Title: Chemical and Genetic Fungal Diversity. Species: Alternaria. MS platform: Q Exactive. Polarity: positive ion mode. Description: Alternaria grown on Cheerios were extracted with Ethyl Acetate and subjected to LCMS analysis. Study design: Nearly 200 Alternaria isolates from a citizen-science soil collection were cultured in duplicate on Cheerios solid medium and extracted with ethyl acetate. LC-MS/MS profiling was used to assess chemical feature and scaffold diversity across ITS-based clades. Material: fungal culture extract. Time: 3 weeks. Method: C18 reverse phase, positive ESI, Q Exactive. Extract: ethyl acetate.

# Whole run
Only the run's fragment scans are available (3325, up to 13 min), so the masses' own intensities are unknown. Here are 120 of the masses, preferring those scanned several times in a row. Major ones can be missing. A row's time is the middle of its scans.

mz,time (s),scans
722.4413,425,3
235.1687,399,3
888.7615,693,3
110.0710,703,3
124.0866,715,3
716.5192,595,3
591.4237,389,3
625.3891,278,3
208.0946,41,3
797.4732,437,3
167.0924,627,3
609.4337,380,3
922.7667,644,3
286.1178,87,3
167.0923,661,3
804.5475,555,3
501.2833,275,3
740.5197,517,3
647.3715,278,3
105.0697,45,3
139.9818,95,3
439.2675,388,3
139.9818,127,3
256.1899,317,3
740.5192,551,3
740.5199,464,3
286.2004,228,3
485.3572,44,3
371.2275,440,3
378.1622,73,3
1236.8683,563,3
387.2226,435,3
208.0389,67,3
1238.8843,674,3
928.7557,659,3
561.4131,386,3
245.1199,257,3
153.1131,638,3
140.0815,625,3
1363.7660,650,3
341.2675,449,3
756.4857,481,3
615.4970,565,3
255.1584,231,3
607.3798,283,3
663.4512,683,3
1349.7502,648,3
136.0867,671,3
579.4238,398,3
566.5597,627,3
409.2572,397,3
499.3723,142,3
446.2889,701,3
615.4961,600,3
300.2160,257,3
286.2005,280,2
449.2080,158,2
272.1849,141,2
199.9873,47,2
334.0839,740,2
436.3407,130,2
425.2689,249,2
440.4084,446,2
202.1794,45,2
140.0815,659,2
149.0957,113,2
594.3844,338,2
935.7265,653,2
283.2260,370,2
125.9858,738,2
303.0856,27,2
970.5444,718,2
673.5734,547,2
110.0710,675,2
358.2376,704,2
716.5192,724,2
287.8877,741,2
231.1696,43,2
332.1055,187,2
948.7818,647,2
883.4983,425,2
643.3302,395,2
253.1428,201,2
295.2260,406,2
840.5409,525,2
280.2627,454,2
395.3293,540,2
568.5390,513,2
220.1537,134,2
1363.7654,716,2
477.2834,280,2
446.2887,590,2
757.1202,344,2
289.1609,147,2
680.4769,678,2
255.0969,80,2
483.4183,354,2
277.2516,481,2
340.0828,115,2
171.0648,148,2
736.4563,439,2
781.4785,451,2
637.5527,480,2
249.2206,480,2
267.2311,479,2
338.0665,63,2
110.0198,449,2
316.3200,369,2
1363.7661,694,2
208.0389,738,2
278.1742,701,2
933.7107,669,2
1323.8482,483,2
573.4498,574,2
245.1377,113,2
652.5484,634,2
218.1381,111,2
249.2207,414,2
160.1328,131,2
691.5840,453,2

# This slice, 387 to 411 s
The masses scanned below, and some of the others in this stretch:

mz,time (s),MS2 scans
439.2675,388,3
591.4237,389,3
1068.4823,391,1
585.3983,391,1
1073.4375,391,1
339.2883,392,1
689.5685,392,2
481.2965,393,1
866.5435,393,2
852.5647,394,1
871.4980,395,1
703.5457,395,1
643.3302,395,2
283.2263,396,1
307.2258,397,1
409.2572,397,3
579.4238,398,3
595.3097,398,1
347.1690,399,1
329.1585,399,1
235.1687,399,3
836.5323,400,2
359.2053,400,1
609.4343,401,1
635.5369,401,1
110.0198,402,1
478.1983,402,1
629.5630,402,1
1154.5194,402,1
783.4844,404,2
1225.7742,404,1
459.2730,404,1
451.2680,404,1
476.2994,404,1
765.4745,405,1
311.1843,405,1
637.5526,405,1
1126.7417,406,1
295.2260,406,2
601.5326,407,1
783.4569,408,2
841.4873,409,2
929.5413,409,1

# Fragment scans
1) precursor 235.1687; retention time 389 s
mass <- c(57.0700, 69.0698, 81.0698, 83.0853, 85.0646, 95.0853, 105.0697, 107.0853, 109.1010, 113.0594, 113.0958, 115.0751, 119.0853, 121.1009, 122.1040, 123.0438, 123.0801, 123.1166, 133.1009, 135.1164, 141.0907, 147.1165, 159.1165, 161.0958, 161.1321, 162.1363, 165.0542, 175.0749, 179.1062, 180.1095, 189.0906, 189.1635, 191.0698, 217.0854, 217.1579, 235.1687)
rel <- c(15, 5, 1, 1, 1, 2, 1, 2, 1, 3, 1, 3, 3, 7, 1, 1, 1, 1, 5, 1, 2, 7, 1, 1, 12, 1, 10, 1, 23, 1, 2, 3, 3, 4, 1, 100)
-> The ion is C15H23O2+.
Assigned peaks: 57.0700: C4H9+; 69.0698: C5H9+; 83.0853: C6H11+; 85.0646: C5H9O+; 95.0853: C7H11+; 105.0697: C8H9+; 107.0853: C8H11+; 113.0594: C6H9O2+; 113.0958: C7H13O+; 115.0751: C6H11O2+; 119.0853: C9H11+; 123.0438: C7H7O2+; 123.0801: C8H11O+; 123.1166: C9H15+; 133.1009: C10H13+; 135.1164: C10H15+; 141.0907: C8H13O2+ (loss of C7H10); 147.1165: C11H15+ (loss of C4H8O2); 159.1165: C12H15+ (loss of C3H8O2); 161.0958: C11H13O+ (loss of C4H10O); 161.1321: C12H17+ (loss of C3H6O2); 179.1062: C11H15O2+ (loss of C4H8); 189.1635: C14H21+ (loss of CH2O2); 217.1579: C15H21O+ (loss of H2O); 235.1687: C15H23O2+ precursor

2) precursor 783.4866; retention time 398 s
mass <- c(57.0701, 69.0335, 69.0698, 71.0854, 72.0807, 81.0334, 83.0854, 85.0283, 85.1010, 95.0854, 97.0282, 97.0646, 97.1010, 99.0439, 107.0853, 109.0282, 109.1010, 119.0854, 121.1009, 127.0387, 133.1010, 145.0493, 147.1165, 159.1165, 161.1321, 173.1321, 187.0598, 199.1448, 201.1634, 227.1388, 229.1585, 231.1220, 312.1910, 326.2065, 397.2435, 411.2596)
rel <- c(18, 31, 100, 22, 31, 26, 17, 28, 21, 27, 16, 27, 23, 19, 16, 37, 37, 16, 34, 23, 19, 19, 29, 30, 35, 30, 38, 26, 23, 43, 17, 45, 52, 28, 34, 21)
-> Best ion formula, uncertain: C42H71O13+.
Assigned peaks: 57.0701: C4H9+; 69.0335: C4H5O+; 69.0698: C5H9+; 71.0854: C5H11+; 81.0334: C5H5O+; 83.0854: C6H11+; 85.0283: C4H5O2+; 85.1010: C6H13+; 95.0854: C7H11+; 97.0282: C5H5O2+; 97.0646: C6H9O+; 97.1010: C7H13+; 99.0439: C5H7O2+; 107.0853: C8H11+; 109.0282: C6H5O2+; 109.1010: C8H13+; 119.0854: C9H11+; 127.0387: C6H7O3+; 133.1010: C10H13+; 145.0493: C6H9O4+; 147.1165: C11H15+; 159.1165: C12H15+; 161.1321: C12H17+; 173.1321: C13H17+; 187.0598: C8H11O5+; 201.1634: C15H21+; 229.1585: C16H21O+; 231.1220: C11H19O5+; 397.2435: C18H37O9+

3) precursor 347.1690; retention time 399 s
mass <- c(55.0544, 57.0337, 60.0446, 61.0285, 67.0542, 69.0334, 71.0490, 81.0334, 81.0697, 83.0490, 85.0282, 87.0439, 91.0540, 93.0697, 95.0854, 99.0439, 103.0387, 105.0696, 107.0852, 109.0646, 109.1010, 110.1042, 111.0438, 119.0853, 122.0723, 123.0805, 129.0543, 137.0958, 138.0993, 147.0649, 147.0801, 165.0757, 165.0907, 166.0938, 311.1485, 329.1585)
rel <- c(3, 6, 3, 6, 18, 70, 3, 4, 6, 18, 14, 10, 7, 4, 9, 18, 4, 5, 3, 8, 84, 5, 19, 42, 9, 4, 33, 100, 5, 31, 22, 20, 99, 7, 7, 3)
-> C16H27O8+; most likely C16H26O8 as [M+H]+. No structure assigned.
Assigned peaks: 57.0337: C3H5O+; 61.0285: C2H5O2+; 67.0542: C5H7+; 69.0334: C4H5O+; 81.0334: C5H5O+; 81.0697: C6H9+; 83.0490: C5H7O+; 85.0282: C4H5O2+; 87.0439: C4H7O2+; 91.0540: C7H7+; 93.0697: C7H9+; 95.0854: C7H11+; 99.0439: C5H7O2+; 103.0387: C4H7O3+; 105.0696: C8H9+; 109.0646: C7H9O+; 109.1010: C8H13+; 111.0438: C6H7O2+; 119.0853: C9H11+; 123.0805: C8H11O+; 129.0543: C6H9O3+; 137.0958: C9H13O+; 147.0649: C6H11O4+; 147.0801: C10H11O+; 165.0757: C6H13O5+; 165.0907: C10H13O2+; 311.1485: C16H23O6+ (loss of 2 H2O)

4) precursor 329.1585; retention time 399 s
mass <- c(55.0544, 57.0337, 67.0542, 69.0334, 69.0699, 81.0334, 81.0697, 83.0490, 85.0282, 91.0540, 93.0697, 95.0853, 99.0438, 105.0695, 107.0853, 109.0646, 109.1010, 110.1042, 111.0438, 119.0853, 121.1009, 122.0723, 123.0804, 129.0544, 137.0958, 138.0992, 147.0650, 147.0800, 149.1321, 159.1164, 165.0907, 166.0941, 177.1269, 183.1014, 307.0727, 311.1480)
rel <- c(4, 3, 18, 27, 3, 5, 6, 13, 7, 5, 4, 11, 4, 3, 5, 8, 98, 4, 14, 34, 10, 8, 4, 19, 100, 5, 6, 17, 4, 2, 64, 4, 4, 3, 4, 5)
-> Elutes with scan 3, and the two masses fit one molecule, C16H26O8, as [M+H]+ there and [M+H-H2O]+ here. So this ion is probably C16H25O7+.
Assigned peaks: 67.0542: C5H7+; 69.0334: C4H5O+; 81.0334: C5H5O+; 81.0697: C6H9+; 83.0490: C5H7O+; 85.0282: C4H5O2+; 91.0540: C7H7+; 93.0697: C7H9+; 95.0853: C7H11+; 99.0438: C5H7O2+; 107.0853: C8H11+; 109.0646: C7H9O+; 109.1010: C8H13+; 111.0438: C6H7O2+; 119.0853: C9H11+; 129.0544: C6H9O3+; 137.0958: C9H13O+; 147.0650: C6H11O4+; 147.0800: C10H11O+; 165.0907: C10H13O2+; 177.1269: C12H17O+; 311.1480: C16H23O6+ (loss of H2O)

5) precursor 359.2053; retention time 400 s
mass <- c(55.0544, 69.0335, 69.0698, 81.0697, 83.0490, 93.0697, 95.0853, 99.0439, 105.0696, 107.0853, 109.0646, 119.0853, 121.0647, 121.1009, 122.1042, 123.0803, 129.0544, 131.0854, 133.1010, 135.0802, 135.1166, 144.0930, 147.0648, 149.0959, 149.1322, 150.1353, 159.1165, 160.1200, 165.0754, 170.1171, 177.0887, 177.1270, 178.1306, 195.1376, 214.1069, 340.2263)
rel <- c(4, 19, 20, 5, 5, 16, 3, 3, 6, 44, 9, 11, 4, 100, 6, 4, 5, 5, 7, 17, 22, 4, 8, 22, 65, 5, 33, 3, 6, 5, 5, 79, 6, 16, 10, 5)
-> C18H31O7+; most likely C18H30O7 as [M+H]+. No structure assigned.
Assigned peaks: 69.0335: C4H5O+; 69.0698: C5H9+; 81.0697: C6H9+; 83.0490: C5H7O+; 93.0697: C7H9+; 105.0696: C8H9+; 107.0853: C8H11+; 109.0646: C7H9O+; 119.0853: C9H11+; 129.0544: C6H9O3+; 131.0854: C10H11+; 133.1010: C10H13+; 135.0802: C9H11O+; 135.1166: C10H15+; 147.0648: C6H11O4+; 149.0959: C10H13O+; 149.1322: C11H17+; 159.1165: C12H15+; 165.0754: C6H13O5+; 177.1270: C12H17O+; 195.1376: C12H19O2+

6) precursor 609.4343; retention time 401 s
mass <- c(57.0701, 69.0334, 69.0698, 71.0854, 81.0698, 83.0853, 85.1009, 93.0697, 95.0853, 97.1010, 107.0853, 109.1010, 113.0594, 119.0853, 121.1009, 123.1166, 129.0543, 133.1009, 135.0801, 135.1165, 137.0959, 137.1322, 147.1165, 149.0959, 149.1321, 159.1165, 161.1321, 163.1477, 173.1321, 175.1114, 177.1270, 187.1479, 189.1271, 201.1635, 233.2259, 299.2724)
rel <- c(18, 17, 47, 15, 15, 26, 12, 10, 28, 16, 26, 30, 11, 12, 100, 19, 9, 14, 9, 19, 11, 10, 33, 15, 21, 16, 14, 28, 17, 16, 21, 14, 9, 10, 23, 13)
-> Best ion formula, uncertain: C35H61O8+. Another ion of the same compound would help confirm this.
Assigned peaks: 57.0701: C4H9+; 69.0334: C4H5O+; 69.0698: C5H9+; 71.0854: C5H11+; 81.0698: C6H9+; 83.0853: C6H11+; 85.1009: C6H13+; 93.0697: C7H9+; 95.0853: C7H11+; 97.1010: C7H13+; 107.0853: C8H11+; 109.1010: C8H13+; 113.0594: C6H9O2+; 119.0853: C9H11+; 123.1166: C9H15+; 129.0543: C6H9O3+; 133.1009: C10H13+; 135.0801: C9H11O+; 135.1165: C10H15+; 137.0959: C9H13O+; 137.1322: C10H17+; 147.1165: C11H15+; 149.0959: C10H13O+; 149.1321: C11H17+; 159.1165: C12H15+; 161.1321: C12H17+; 163.1477: C12H19+; 173.1321: C13H17+; 175.1114: C12H15O+; 177.1270: C12H17O+; 187.1479: C14H19+; 189.1271: C13H17O+; 201.1635: C15H21+; 233.2259: C17H29+; 299.2724: C22H35+

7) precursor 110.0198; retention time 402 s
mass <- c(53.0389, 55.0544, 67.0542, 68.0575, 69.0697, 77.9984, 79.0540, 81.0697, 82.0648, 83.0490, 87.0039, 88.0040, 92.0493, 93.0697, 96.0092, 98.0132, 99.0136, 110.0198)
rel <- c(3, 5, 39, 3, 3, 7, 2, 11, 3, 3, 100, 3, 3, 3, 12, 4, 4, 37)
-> Not annotated.

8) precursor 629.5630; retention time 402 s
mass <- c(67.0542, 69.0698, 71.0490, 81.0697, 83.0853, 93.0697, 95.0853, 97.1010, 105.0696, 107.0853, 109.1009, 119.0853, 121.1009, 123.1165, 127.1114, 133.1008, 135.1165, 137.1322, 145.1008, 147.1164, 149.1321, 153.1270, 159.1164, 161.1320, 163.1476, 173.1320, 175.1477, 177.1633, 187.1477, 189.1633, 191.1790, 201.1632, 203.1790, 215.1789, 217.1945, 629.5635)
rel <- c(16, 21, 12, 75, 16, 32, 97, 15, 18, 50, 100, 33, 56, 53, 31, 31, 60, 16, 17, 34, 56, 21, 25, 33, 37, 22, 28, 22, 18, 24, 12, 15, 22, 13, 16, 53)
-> Ranked ion formulas (unconfirmed): C45H73O+, score 0.83. The first would be C45H72O as [M+H]+. Under C45H73O+: fragment formulas: 217.1945 C16H25+, 215.1789 C16H23+, 203.1790 C15H23+, 201.1632 C15H21+, 191.1790 C14H23+, 189.1633 C14H21+, 187.1477 C14H19+, 177.1633 C13H21+, 175.1477 C13H19+, 173.1320 C13H17+, 163.1476 C12H19+, 161.1320 C12H17+, 159.1164 C12H15+, 153.1270 C10H17O+, 149.1321 C11H17+, 147.1164 C11H15+, 145.1008 C11H13+, 137.1322 C10H17+, 135.1165 C10H15+, 133.1008 C10H13+, 127.1114 C8H15O+, 123.1165 C9H15+, 119.0853 C9H11+, 109.1009 C8H13+, 107.0853 C8H11+, 105.0696 C8H9+, 97.1010 C7H13+, 95.0853 C7H11+, 93.0697 C7H9+, 83.0853 C6H11+, 81.0697 C6H9+, 71.0490 C4H7O+, 69.0698 C5H9+, 67.0542 C5H7+.

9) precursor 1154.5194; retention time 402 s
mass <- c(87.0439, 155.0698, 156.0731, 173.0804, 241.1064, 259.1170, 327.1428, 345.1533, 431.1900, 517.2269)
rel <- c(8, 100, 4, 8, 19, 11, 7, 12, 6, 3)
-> C52H84NO27+; most likely C52H80O27 as [M+NH4]+. No structure assigned. Likely class: Carboxylic acids and derivatives.
Assigned peaks: 87.0439: C4H7O2+; 155.0698: C8H11O3+; 173.0804: C8H13O4+; 241.1064: C12H17O5+; 259.1170: C12H19O6+; 327.1428: C16H23O7+; 345.1533: C16H25O8+; 431.1900: C20H31O10+
Structure candidates for C52H80O27 [M+NH4]+, most likely first: 0.19 CC(O)CC(=O)OC(C)CC(=O)OC(C)CC(=O)OC(C)CC(=O)OC(C)CC(=O)OC(C)CC(=O)OC(C)CC(=O)OC(C)CC(=O)OC(C)CC(=O)OC(C)CC(=O)OC(C)CC(=O)OC(C)CC(=O)OC(C)CC(=O)O (in silico); 0.81 something else

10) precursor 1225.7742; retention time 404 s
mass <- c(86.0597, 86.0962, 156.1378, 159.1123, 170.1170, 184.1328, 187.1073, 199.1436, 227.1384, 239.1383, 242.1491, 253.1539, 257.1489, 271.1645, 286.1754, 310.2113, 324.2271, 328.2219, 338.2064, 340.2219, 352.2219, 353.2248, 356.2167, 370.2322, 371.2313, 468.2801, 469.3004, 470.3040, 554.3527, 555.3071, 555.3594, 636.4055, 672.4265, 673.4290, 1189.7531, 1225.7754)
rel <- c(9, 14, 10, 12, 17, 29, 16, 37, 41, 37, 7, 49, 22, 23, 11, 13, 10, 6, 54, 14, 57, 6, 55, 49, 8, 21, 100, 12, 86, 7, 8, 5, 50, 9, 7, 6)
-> [M+H]+ of C58H104N12O16; a weak lead is Roseabol A, CCC(C)(NC(=O)CC(C)C)C(=O)NC(CO)C(=O)NC(C(=O)NC(C(=O)NC(C)(C)C(=O)N1CC(O)CC1C(=O)NC(CC(C)C)C(=O)NC(CC(C)C)C(=O)NC(CCC(N)=O)C(=O)NC(CO)C(=O)NC(CO)CC(C)C)C(C)C)C(C)C or something close to it.
Assigned peaks: 86.0597: C4H8NO+; 86.0962: C5H12N+; 156.1378: C9H18NO+; 159.1123: C7H15N2O2+; 170.1170: C9H16NO2+; 184.1328: C10H18NO2+; 187.1073: C8H15N2O3+; 199.1436: C10H19N2O2+; 227.1384: C11H19N2O3+; 239.1383: C12H19N2O3+; 242.1491: C11H20N3O3+; 253.1539: C13H21N2O3+; 257.1489: C12H21N2O4+; 271.1645: C13H23N2O4+; 286.1754: C13H24N3O4+; 310.2113: C16H28N3O3+; 324.2271: C17H30N3O3+; 328.2219: C16H30N3O4+; 338.2064: C17H28N3O4+; 340.2219: C17H30N3O4+; 352.2219: C18H30N3O4+; 356.2167: C17H30N3O5+; 370.2322: C18H32N3O5+; 371.2313: C22H31N2O3+; 1189.7531: C58H101N12O14+ (loss of 2 H2O); 1225.7754: C58H105N12O16+ precursor
Structure candidates for C58H104N12O16 [M+H]+, most likely first: 0.13 Roseabol A, CCC(C)(NC(=O)CC(C)C)C(=O)NC(CO)C(=O)NC(C(=O)NC(C(=O)NC(C)(C)C(=O)N1CC(O)CC1C(=O)NC(CC(C)C)C(=O)NC(CC(C)C)C(=O)NC(CCC(N)=O)C(=O)NC(CO)C(=O)NC(CO)CC(C)C)C(C)C)C(C)C; 0.87 something else

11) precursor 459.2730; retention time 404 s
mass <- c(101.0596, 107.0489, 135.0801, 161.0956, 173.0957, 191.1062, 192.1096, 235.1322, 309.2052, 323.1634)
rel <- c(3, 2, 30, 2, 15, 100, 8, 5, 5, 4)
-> Likely CCCCOCCOCC(O)COc1ccc(C(C)(C)c2ccc(OCC3CO3)cc2)cc1 (C27H38O6, [M+H]+). Likely class: Benzene and substituted derivatives.
Assigned peaks: 135.0801: C9H11O+; 173.0957: C12H13O+; 191.1062: C12H15O2+ from *C(C)(C)c1ccc(OCC2CO2)cc1; 235.1322: C14H19O3+; 309.2052: C18H29O4+ from *C(C)(C)c1ccc(OCC(O)COCCOCCCC)cc1
Structure candidates for C27H38O6 [M+H]+, most likely first: 0.71 CCCCOCCOCC(O)COc1ccc(C(C)(C)c2ccc(OCC3CO3)cc2)cc1; 0.29 something else

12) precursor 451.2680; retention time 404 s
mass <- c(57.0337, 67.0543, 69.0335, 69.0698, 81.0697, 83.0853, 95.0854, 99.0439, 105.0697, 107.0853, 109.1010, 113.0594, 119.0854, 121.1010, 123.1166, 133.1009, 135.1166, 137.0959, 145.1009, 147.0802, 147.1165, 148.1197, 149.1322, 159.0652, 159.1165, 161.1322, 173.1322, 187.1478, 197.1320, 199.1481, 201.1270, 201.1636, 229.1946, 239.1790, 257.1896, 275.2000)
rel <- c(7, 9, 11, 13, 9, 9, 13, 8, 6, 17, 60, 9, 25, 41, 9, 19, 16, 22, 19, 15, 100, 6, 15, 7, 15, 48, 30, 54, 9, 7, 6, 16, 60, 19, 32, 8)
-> Best ion formula, uncertain: C25H39O7+.
Assigned peaks: 57.0337: C3H5O+; 67.0543: C5H7+; 69.0335: C4H5O+; 69.0698: C5H9+; 81.0697: C6H9+; 83.0853: C6H11+; 95.0854: C7H11+; 99.0439: C5H7O2+; 105.0697: C8H9+; 107.0853: C8H11+; 109.1010: C8H13+; 113.0594: C6H9O2+; 119.0854: C9H11+; 123.1166: C9H15+; 133.1009: C10H13+; 135.1166: C10H15+; 137.0959: C9H13O+; 145.1009: C11H13+; 147.0802: C10H11O+; 147.1165: C11H15+; 149.1322: C11H17+; 159.0652: C7H11O4+; 159.1165: C12H15+; 161.1322: C12H17+; 173.1322: C13H17+; 187.1478: C14H19+; 197.1320: C15H17+; 199.1481: C15H19+; 201.1270: C14H17O+; 201.1636: C15H21+; 229.1946: C17H25+; 239.1790: C18H23+; 257.1896: C18H25O+; 275.2000: C18H27O2+

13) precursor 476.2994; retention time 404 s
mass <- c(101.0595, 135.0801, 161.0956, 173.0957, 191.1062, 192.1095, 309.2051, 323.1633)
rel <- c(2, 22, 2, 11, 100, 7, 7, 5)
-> Comes out with scan 11, and together they fit one molecule, C27H38O6, as [M+H]+ there and [M+NH4]+ here. Likely CCCCOCCOCC(O)COc1ccc(C(C)(C)c2ccc(OCC3CO3)cc2)cc1 (C27H38O6, [M+NH4]+). Likely class: Benzene and substituted derivatives.
Assigned peaks: 135.0801: C9H11O+; 173.0957: C12H13O+; 191.1062: C12H15O2+ from *C(C)(C)c1ccc(OCC2CO2)cc1; 309.2051: C18H29O4+ from *C(C)(C)c1ccc(OCC(O)COCCOCCCC)cc1
Structure candidates for C27H38O6 [M+NH4]+, most likely first: 0.78 CCCCOCCOCC(O)COc1ccc(C(C)(C)c2ccc(OCC3CO3)cc2)cc1; 0.22 something else

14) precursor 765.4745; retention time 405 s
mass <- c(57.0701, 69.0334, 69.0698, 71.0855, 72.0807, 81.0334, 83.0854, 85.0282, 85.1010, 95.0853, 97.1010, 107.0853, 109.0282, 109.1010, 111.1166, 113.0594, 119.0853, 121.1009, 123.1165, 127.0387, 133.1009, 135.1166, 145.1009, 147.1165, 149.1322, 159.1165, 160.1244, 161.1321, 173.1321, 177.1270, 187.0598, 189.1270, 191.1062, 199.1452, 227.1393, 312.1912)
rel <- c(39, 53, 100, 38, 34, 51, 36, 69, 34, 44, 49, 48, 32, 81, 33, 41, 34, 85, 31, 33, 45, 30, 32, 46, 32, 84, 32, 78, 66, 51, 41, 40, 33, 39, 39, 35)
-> Best ion formula, uncertain: C42H69O12+.
Assigned peaks: 57.0701: C4H9+; 69.0334: C4H5O+; 69.0698: C5H9+; 71.0855: C5H11+; 81.0334: C5H5O+; 83.0854: C6H11+; 85.0282: C4H5O2+; 85.1010: C6H13+; 95.0853: C7H11+; 97.1010: C7H13+; 107.0853: C8H11+; 109.0282: C6H5O2+; 109.1010: C8H13+; 111.1166: C8H15+; 113.0594: C6H9O2+; 119.0853: C9H11+; 123.1165: C9H15+; 127.0387: C6H7O3+; 133.1009: C10H13+; 135.1166: C10H15+; 145.1009: C11H13+; 147.1165: C11H15+; 149.1322: C11H17+; 159.1165: C12H15+; 160.1244: C12H16+•; 161.1321: C12H17+; 173.1321: C13H17+; 177.1270: C12H17O+; 187.0598: C8H11O5+; 189.1270: C13H17O+; 191.1062: C12H15O2+; 312.1912: C17H28O5+•

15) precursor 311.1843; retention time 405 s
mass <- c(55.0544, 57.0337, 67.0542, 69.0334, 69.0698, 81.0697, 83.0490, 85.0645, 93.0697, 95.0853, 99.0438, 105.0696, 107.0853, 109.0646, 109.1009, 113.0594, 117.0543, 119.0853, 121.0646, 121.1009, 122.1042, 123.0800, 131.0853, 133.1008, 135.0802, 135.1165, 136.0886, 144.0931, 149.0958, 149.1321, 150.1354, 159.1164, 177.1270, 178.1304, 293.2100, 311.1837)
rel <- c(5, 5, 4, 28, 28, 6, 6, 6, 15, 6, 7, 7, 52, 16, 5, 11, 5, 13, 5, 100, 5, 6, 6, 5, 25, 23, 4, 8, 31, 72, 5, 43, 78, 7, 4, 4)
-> C17H27O5+; most likely C17H26O5 as [M+H]+. No structure assigned.
Assigned peaks: 55.0544: C4H7+; 57.0337: C3H5O+; 67.0542: C5H7+; 69.0334: C4H5O+; 69.0698: C5H9+; 81.0697: C6H9+; 83.0490: C5H7O+; 85.0645: C5H9O+; 93.0697: C7H9+; 95.0853: C7H11+; 99.0438: C5H7O2+; 105.0696: C8H9+; 107.0853: C8H11+; 109.0646: C7H9O+; 109.1009: C8H13+; 113.0594: C6H9O2+; 117.0543: C5H9O3+; 119.0853: C9H11+; 121.0646: C8H9O+; 123.0800: C8H11O+; 131.0853: C10H11+; 133.1008: C10H13+; 135.0802: C9H11O+; 135.1165: C10H15+; 149.0958: C10H13O+; 149.1321: C11H17+; 159.1164: C12H15+; 177.1270: C12H17O+; 311.1837: C17H27O5+ precursor

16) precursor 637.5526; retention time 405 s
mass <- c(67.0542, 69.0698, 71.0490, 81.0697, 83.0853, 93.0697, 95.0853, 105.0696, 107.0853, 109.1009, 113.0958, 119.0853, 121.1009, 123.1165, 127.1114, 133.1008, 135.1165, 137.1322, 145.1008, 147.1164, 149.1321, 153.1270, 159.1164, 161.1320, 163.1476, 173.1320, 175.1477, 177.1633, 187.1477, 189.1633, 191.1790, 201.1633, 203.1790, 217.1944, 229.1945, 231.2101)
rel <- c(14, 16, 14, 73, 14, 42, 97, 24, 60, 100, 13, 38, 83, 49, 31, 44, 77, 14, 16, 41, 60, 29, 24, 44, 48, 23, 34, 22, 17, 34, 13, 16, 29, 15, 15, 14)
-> Formula C43H72O3 ([M+H]+), rings plus double bonds: 8. No structure assigned.
Assigned peaks: 67.0542: C5H7+; 69.0698: C5H9+; 71.0490: C4H7O+; 81.0697: C6H9+; 83.0853: C6H11+; 93.0697: C7H9+; 95.0853: C7H11+; 105.0696: C8H9+; 107.0853: C8H11+; 109.1009: C8H13+; 113.0958: C7H13O+; 119.0853: C9H11+; 123.1165: C9H15+; 127.1114: C8H15O+; 133.1008: C10H13+; 135.1165: C10H15+; 137.1322: C10H17+; 145.1008: C11H13+; 147.1164: C11H15+; 149.1321: C11H17+; 153.1270: C10H17O+; 159.1164: C12H15+; 161.1320: C12H17+; 163.1476: C12H19+; 173.1320: C13H17+; 175.1477: C13H19+; 177.1633: C13H21+; 187.1477: C14H19+; 189.1633: C14H21+; 191.1790: C14H23+; 201.1633: C15H21+; 203.1790: C15H23+; 217.1944: C16H25+; 229.1945: C17H25+; 231.2101: C17H27+

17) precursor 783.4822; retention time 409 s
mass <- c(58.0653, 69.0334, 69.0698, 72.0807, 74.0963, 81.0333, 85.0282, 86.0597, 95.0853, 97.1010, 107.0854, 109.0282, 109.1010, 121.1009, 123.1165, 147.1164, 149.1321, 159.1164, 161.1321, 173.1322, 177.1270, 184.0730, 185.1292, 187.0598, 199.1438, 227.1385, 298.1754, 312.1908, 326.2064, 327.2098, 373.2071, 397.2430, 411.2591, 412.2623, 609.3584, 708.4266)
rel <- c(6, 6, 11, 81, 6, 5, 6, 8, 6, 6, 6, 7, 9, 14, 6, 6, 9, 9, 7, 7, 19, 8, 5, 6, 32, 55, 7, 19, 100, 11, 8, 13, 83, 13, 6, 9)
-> Fragments with one fitting formula: 173.1322 C13H17+, 161.1321 C12H17+, 159.1164 C12H15+, 149.1321 C11H17+, 147.1164 C11H15+, 123.1165 C9H15+, 109.1010 C8H13+, 109.0282 C6H5O2+, 107.0854 C8H11+, 97.1010 C7H13+, 95.0853 C7H11+, 86.0597 C4H8NO+, 85.0282 C4H5O2+, 81.0333 C5H5O+, 74.0963 C4H12N+, 72.0807 C4H10N+, 69.0698 C5H9+, 69.0334 C4H5O+, 58.0653 C3H8N+.

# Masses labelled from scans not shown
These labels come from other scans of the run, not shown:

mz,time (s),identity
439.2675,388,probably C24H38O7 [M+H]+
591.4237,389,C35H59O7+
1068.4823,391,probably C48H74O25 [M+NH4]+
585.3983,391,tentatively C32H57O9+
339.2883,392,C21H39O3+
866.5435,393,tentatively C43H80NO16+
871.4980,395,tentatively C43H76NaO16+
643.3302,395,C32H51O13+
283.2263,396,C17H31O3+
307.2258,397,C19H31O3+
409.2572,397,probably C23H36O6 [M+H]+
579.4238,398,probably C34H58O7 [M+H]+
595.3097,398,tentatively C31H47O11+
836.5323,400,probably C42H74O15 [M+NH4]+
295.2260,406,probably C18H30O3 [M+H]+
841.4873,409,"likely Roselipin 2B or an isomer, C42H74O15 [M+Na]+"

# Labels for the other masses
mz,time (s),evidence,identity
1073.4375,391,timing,probably [M+Na]+ of the molecule that gives 1068.4823 (C48H74O25)
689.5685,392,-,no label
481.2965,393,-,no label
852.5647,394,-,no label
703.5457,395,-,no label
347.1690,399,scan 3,probably C16H26O8 [M+H]+
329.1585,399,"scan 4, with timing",probably [M+H-H2O]+ of the molecule that gives 347.1690 (C16H26O8)
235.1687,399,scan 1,C15H23O2+
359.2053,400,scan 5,probably C18H30O7 [M+H]+
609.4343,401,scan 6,tentatively C35H61O8+
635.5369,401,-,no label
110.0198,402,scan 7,no label
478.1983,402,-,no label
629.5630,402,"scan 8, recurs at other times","no label (perhaps background, or a peak's tail)"
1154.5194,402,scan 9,probably C52H80O27 [M+NH4]+
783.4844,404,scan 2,tentatively C42H71O13+
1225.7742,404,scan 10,"tentatively Roseabol A or an isomer, C58H104N12O16 [M+H]+"
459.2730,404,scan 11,"likely CCCCOCCOCC(O)COc1ccc(C(C)(C)c2ccc(OCC3CO3)cc2)cc1, C27H38O6 [M+H]+, usually a lab contaminant"
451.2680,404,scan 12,tentatively C25H39O7+
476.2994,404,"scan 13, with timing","probably [M+NH4]+ of the molecule that gives 459.2730 (C27H38O6), usually a lab contaminant"
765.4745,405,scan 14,tentatively C42H69O12+
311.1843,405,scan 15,probably C17H26O5 [M+H]+
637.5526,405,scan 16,probably C43H72O3 [M+H]+
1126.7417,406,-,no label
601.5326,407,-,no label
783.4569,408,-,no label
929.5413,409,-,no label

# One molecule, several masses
- At 391 s, 2 masses probably come from one molecule, C48H74O25: 1068.4823 [M+NH4]+ and 1073.4375 [M+Na]+.
- At 399 s, 2 masses probably come from one molecule, C16H26O8: 347.1690 [M+H]+ and 329.1585 [M+H-H2O]+.
- At 404 s, 2 masses probably come from one molecule, likely CCCCOCCOCC(O)COc1ccc(C(C)(C)c2ccc(OCC3CO3)cc2)cc1 (C27H38O6), usually a lab contaminant: 459.2730 [M+H]+ and 476.2994 [M+NH4]+.